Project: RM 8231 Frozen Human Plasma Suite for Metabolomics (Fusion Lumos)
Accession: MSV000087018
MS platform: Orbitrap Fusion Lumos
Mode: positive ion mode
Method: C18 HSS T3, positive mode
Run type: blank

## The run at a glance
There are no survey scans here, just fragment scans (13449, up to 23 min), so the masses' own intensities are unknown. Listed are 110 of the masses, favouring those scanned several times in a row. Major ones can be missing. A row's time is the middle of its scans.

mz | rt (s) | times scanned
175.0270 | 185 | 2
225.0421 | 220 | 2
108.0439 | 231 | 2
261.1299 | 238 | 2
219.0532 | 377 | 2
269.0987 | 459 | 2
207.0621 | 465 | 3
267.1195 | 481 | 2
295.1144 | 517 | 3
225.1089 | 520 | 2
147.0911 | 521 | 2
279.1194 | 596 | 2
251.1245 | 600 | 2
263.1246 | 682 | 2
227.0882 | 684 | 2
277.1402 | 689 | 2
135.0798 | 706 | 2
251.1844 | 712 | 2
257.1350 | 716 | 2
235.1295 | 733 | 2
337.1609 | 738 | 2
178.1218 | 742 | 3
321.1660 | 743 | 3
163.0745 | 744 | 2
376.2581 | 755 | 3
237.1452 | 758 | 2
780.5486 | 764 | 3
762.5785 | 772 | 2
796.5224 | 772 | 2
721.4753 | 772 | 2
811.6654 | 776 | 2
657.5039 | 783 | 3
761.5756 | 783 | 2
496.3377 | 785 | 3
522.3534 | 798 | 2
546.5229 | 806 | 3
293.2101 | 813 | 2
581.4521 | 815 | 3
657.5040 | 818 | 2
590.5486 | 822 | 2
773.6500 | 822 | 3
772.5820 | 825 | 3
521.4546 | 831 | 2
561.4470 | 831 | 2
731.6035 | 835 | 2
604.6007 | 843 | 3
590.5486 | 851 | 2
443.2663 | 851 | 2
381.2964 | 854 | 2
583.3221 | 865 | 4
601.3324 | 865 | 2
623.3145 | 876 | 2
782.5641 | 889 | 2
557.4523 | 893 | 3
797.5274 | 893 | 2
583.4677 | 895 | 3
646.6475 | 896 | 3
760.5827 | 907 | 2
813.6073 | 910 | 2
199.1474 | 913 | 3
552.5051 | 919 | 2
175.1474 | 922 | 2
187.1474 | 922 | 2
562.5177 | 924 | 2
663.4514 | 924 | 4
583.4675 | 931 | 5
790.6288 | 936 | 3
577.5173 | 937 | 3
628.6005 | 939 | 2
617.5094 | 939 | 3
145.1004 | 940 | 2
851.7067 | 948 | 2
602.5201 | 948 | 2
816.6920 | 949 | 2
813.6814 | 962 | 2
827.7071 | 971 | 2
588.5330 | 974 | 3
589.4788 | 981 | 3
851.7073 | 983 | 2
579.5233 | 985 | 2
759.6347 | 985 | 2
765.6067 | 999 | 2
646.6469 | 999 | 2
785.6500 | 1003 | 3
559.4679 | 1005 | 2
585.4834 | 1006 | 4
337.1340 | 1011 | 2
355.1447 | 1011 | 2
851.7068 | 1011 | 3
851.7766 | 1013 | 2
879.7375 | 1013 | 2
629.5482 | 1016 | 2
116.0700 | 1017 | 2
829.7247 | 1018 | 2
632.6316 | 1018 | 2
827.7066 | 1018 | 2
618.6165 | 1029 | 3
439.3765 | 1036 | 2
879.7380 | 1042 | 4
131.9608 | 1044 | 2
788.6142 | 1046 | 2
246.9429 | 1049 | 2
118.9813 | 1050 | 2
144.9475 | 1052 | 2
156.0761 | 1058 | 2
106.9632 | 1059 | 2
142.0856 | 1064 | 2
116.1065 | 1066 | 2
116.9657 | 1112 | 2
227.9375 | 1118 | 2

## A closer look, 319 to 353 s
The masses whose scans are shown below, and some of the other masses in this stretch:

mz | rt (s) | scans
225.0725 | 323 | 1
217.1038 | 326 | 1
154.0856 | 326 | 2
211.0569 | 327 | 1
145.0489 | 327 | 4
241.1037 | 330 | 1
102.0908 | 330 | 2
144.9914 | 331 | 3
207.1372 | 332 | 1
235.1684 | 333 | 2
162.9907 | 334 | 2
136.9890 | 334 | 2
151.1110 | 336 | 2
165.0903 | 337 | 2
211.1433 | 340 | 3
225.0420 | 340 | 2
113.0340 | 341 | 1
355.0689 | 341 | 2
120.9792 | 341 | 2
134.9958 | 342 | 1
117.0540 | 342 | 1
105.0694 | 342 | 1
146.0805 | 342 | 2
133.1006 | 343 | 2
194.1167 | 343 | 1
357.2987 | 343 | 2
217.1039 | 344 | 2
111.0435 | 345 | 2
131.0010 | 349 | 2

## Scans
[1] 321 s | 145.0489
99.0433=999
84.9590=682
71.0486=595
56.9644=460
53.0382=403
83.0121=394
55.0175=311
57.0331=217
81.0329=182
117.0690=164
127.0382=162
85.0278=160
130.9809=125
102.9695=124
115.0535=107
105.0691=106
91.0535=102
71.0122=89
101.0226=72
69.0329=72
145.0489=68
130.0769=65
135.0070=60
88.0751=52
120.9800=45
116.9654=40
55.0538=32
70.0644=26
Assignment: Ion formula C6H9O4+; adduct and structure open.
Assigned peaks:
53.0382 C4H5+ (C2H4O4 lost)
55.0175 C3H3O+ (C3H6O3 lost)
57.0331 C3H5O+ (C3H4O3 lost)
69.0329 C4H5O+ (C2H4O3 lost)
71.0122 C3H3O2+ (C3H6O2 lost)
71.0486 C4H7O+ (C2H2O3 lost)
81.0329 C5H5O+ (CH2O2 + H2O lost)
83.0121 C4H3O2+ (C2H6O2 lost)
85.0278 C4H5O2+ (C2H4O2 lost)
99.0433 C5H7O2+ (CH2O2 lost)
101.0226 C4H5O3+ (C2H4O lost)
127.0382 C6H7O3+ (H2O lost)
145.0489 C6H9O4+ precursor

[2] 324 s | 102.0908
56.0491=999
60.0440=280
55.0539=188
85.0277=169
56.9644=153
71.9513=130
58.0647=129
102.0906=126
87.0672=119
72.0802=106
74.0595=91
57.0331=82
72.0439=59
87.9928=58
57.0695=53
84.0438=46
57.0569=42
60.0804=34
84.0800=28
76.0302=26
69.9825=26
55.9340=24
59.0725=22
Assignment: Ion formula C5H12NO+; adduct and structure open. Possibly formed in the source.
Assigned peaks:
55.0539 C4H7+ (CH5NO lost)
56.0491 C3H6N+ (C2H6O lost)
57.0331 C3H5O+ (C2H7N lost)
57.0695 C4H9+ (CH3NO lost)
58.0647 C3H8N+ (C2H4O lost)
60.0440 C2H6NO+ (C3H6 lost)
72.0439 C3H6NO+ (C2H6 lost)
72.0802 C4H10N+ (CH2O lost)
74.0595 C3H8NO+ (C2H4 lost)
102.0906 C5H12NO+ precursor

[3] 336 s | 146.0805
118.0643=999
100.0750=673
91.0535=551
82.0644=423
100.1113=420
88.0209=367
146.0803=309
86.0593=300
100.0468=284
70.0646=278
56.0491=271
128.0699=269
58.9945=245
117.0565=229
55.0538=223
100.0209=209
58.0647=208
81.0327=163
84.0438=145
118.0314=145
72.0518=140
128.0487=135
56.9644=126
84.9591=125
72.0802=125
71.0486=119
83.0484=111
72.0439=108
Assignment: Ion formula probably C6H12NO3+.

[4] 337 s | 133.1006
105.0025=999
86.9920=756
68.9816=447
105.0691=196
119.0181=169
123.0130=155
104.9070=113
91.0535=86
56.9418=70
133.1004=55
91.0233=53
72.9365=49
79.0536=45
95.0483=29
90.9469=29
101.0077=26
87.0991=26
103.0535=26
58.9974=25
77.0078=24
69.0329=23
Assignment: Ion formula probably C10H13+. Possibly formed in the source. Much of the strong signal is not assigned to this ion.

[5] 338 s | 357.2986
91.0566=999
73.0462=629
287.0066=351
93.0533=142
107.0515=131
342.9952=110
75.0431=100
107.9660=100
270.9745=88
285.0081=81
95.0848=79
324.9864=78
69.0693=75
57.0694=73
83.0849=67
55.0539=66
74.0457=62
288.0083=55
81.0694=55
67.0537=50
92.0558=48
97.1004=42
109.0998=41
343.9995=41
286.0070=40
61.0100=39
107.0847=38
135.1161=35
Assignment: Ion formula probably C21H41O4+. Much of the strong signal is not assigned to this ion.

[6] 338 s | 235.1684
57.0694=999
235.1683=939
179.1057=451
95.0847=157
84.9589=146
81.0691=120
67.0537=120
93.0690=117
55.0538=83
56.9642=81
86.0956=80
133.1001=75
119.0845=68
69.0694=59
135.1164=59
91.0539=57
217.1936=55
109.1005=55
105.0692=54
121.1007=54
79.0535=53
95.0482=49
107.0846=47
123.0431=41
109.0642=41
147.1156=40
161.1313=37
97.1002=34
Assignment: Tentatively 3,5-Ditert-butyl-4-hydroxybenzaldehyde, CC(C)(C)c1cc(C=O)cc(C(C)(C)C)c1O or a related isomer (C15H22O2, [M+H]+).
Candidates for C15H22O2 [M+H]+, with the chance of each:
3,5-Ditert-butyl-4-hydroxybenzaldehyde, CC(C)(C)c1cc(C=O)cc(C(C)(C)C)c1O (36%)
3,5-Di-tert-butylsalicylaldehyde, CC(C)(C)c1cc(C=O)c(O)c(C(C)(C)C)c1 (12%)
something else (52%)
Assigned peaks:
55.0538 C4H7+ (C11H16O2 lost)
57.0694 C4H9+ (C11H14O2 lost)
67.0537 C5H7+ (C10H16O2 lost)
69.0694 C5H9+ (C10H14O2 lost)
79.0535 C6H7+ (C9H16O2 lost)
81.0691 C6H9+ (C9H14O2 lost)
91.0539 C7H7+ (C8H16O2 lost)
93.0690 C7H9+ (C8H14O2 lost)
95.0482 C6H7O+ (C9H16O lost)
95.0847 C7H11+ (C8H12O2 lost)
105.0692 C8H9+ (C7H14O2 lost)
107.0846 C8H11+ (C7H12O2 lost)
109.0642 C7H9O+ (C8H14O lost)
109.1005 C8H13+ (C7H10O2 lost)
119.0845 C9H11+ (C6H12O2 lost)
121.1007 C9H13+ (C6H10O2 lost)
123.0431 C7H7O2+ (C8H16 lost)
133.1001 C10H13+ (C5H10O2 lost)
135.1164 C10H15+ (C5H8O2 lost)
147.1156 C11H15+ (C4H8O2 lost)
179.1057 C11H15O2+ (C4H8 lost)
235.1683 C15H23O2+ precursor

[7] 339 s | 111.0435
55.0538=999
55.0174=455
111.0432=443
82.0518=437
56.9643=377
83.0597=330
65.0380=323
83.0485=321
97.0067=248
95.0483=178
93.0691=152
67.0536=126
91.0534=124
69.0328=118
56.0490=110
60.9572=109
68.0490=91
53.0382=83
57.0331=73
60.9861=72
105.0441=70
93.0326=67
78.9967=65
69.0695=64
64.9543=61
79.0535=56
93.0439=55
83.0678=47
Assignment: Ion C6H7O2+, likely [M+H]+ of C6H6O2; structure open.
Candidates for C6H6O2 [M+H]+, with the chance of each:
Hydroquinone, Oc1ccc(O)cc1 (5%)
Resorcinol, Oc1cccc(O)c1 (4%)
Catechol, Oc1ccccc1O (4%)
something else (87%)
Assigned peaks:
53.0382 C4H5+ (C2H2O2 lost)
55.0174 C3H3O+ (C3H4O lost)
55.0538 C4H7+ (C2O2 lost)
57.0331 C3H5O+ (C3H2O lost)
65.0380 C5H5+ (CH2O2 lost)
67.0536 C5H7+ (CO2 lost)
69.0328 C4H5O+ (C2H2O lost)
83.0485 C5H7O+ (CO lost)
93.0326 C6H5O+ (H2O lost)
111.0432 C6H7O2+ precursor

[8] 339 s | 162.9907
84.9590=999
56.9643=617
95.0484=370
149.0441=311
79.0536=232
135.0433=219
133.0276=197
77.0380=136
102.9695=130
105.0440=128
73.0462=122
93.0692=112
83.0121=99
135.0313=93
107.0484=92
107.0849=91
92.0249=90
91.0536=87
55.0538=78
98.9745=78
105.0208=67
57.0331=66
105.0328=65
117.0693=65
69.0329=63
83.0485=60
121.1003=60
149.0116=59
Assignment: Probably not a sample metabolite as such: calcium adduct ion, CaC3H7O5+.

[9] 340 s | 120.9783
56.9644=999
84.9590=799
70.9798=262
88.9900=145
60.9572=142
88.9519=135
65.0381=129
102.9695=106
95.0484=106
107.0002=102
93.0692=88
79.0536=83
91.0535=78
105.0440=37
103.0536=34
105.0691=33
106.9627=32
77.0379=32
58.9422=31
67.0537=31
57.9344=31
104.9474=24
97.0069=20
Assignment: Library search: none. No confident formula. Losses from the precursor: CH4O to 88.9519, C2H4O2 to 60.9572.

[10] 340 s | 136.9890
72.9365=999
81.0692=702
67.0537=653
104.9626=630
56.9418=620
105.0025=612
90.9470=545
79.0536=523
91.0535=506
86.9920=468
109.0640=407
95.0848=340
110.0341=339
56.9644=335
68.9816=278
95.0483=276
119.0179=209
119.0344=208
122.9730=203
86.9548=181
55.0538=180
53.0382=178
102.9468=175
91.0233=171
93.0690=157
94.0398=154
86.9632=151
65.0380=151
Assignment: Probably not a sample metabolite as such: iron adduct ion, FeC2H9O3+. This scan alone may not settle the call.

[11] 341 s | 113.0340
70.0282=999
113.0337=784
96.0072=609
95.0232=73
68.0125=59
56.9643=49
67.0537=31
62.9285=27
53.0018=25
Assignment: Tentatively Uracil, O=c1cc[nH]c(=O)[nH]1 (C4H4N2O2, [M+H]+). Likely class: Diazines.
Candidates for C4H4N2O2 [M+H]+, with the chance of each:
Uracil, O=c1cc[nH]c(=O)[nH]1 (61%)
something else (39%)
Assigned peaks:
68.0125 C3H2NO+ (CH3NO lost)
70.0282 C3H4NO+ (HNCO lost)
95.0232 C4H3N2O+ (H2O lost)
96.0072 C4H2NO2+ (NH3 lost)
113.0337 C4H5N2O2+ precursor

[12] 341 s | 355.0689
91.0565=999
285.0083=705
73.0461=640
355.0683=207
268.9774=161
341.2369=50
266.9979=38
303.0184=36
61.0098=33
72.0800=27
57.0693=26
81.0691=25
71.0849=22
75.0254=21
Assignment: Reads as siloxane background ion.

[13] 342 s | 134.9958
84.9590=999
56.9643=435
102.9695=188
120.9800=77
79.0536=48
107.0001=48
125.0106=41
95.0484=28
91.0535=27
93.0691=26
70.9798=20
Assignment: Probably not a sample metabolite as such: calcium adduct ion, CaC2H7O4+.

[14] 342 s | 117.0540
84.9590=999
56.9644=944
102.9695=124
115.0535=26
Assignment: Ion formula probably C5H9O3+. This spectrum alone may not be enough to confirm it. Much of the strong signal is not assigned to this ion.

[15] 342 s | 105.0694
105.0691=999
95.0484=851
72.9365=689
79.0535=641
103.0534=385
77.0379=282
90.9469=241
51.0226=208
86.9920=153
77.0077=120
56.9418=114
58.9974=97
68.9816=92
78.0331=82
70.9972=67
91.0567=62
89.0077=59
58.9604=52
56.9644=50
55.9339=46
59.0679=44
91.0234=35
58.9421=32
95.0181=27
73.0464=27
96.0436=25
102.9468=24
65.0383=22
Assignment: Ion formula probably C8H9+.

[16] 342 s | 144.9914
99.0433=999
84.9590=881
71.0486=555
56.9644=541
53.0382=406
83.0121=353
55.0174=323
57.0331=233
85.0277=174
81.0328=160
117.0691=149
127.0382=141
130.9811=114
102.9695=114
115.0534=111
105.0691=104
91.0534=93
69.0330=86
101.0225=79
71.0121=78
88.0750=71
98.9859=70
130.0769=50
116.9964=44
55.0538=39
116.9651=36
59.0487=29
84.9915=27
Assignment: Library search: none. No confident formula. Small ions: 83.0121 C4H3O2+, 71.0121 C3H3O2+.

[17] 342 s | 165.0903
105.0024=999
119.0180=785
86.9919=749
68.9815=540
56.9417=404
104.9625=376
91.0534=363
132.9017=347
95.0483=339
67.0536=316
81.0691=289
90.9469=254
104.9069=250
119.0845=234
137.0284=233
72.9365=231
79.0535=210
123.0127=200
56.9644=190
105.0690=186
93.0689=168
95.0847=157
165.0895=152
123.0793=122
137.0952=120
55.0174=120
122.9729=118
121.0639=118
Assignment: Ion formula probably C10H13O2+. This spectrum alone may not be enough to confirm it. Much of the strong signal is not assigned to this ion.

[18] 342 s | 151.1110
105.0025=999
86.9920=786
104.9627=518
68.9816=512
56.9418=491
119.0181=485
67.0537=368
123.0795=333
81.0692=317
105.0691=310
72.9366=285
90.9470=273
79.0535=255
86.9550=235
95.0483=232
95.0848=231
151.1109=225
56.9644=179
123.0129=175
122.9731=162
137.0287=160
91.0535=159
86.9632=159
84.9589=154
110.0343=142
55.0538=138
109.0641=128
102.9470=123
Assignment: Ion formula probably C10H15O+. Much of the strong signal is not assigned to this ion.

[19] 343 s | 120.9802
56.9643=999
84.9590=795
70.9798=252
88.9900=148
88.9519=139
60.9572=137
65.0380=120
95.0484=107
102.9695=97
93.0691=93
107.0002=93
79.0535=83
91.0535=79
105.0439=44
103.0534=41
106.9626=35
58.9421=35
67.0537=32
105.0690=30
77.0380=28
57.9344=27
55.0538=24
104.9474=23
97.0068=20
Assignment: Probably not a sample metabolite as such: calcium adduct ion, CaCH5O4+.

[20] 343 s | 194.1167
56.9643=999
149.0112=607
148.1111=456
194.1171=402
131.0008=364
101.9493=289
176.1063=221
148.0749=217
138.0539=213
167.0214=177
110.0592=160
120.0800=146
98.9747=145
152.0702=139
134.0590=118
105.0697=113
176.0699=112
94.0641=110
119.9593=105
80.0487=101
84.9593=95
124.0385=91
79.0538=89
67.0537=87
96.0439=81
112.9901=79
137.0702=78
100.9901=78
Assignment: Ion formula probably C11H16NO2+.

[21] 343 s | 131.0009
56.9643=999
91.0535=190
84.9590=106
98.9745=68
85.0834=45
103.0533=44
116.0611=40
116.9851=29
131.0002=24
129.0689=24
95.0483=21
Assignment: Probably not a sample metabolite as such: calcium adduct ion, CaC3H7O3+.

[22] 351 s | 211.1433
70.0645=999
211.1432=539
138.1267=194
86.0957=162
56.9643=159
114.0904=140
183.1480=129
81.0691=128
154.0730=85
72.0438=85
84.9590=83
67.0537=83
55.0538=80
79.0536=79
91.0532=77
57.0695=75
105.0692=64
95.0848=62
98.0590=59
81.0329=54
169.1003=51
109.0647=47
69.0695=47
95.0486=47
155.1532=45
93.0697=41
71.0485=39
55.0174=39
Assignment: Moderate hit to Cyclo(proline-leucine), CC(C)CC1NC(=O)C2CCCN2C1=O; C11H18N2O2 as [M+H]+. The formula is firmer than the structure.
Assigned peaks:
70.0645 C4H8N+ (C7H11NO2 lost)
72.0438 C3H6NO+ (C8H13NO lost)
86.0957 C5H12N+ (C6H7NO2 lost)
98.0590 C5H8NO+ (C6H11NO lost)
114.0904 C6H12NO+ (C5H7NO lost)
138.1267 C9H16N+ (C2H3NO2 lost)
155.1532 C9H19N2+ (C2O2 lost)
183.1480 C10H19N2O+ (CO lost)
211.1432 C11H19N2O2+ precursor

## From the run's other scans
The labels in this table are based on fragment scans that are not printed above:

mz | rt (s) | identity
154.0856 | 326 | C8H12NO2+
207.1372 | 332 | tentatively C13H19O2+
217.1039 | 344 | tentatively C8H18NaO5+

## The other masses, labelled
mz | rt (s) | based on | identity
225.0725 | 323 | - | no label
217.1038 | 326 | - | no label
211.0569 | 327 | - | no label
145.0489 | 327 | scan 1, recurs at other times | C6H9O4+ (perhaps background, or a peak's tail)
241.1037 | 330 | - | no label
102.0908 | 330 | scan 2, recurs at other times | C5H12NO+ (perhaps background, or a peak's tail)
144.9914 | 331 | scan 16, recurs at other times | no label (perhaps background, or a peak's tail)
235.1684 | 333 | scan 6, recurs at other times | tentatively 3,5-Ditert-butyl-4-hydroxybenzaldehyde or an isomer, C15H22O2 [M+H]+, usually a lab contaminant (perhaps background, or a peak's tail)
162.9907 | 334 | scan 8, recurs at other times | probably a calcium adduct ion (perhaps background, or a peak's tail)
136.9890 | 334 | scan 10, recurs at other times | probably an iron adduct ion (perhaps background, or a peak's tail)
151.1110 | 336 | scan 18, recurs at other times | tentatively C10H15O+ (the spectrum may be mixed) (perhaps background, or a peak's tail)
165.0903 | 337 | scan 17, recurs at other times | tentatively C10H13O2+ (the spectrum may be mixed) (perhaps background, or a peak's tail)
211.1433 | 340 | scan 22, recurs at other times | tentatively Cyclo(proline-leucine) or an isomer, C11H18N2O2 [M+H]+ (perhaps background, or a peak's tail)
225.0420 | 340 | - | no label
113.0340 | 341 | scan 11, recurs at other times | tentatively Uracil, C4H4N2O2 [M+H]+ (perhaps background, or a peak's tail)
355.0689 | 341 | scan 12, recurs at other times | probably a siloxane background ion (perhaps background, or a peak's tail)
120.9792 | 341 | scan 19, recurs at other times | probably a calcium adduct ion (perhaps background, or a peak's tail)
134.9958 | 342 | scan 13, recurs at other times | probably a calcium adduct ion (perhaps background, or a peak's tail)
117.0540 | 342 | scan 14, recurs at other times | tentatively C5H9O3+ (the spectrum may be mixed) (perhaps background, or a peak's tail)
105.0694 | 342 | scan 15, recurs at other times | tentatively C8H9+ (perhaps background, or a peak's tail)
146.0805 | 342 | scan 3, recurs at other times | tentatively C6H12NO3+ (perhaps background, or a peak's tail)
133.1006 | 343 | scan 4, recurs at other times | tentatively C10H13+ (the spectrum may be mixed) (perhaps background, or a peak's tail)
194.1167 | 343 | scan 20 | tentatively C11H16NO2+
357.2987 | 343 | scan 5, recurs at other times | tentatively C21H41O4+ (the spectrum may be mixed) (perhaps background, or a peak's tail)
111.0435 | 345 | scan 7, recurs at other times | probably C6H6O2 [M+H]+ (perhaps background, or a peak's tail)
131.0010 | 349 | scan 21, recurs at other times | probably a calcium adduct ion (perhaps background, or a peak's tail)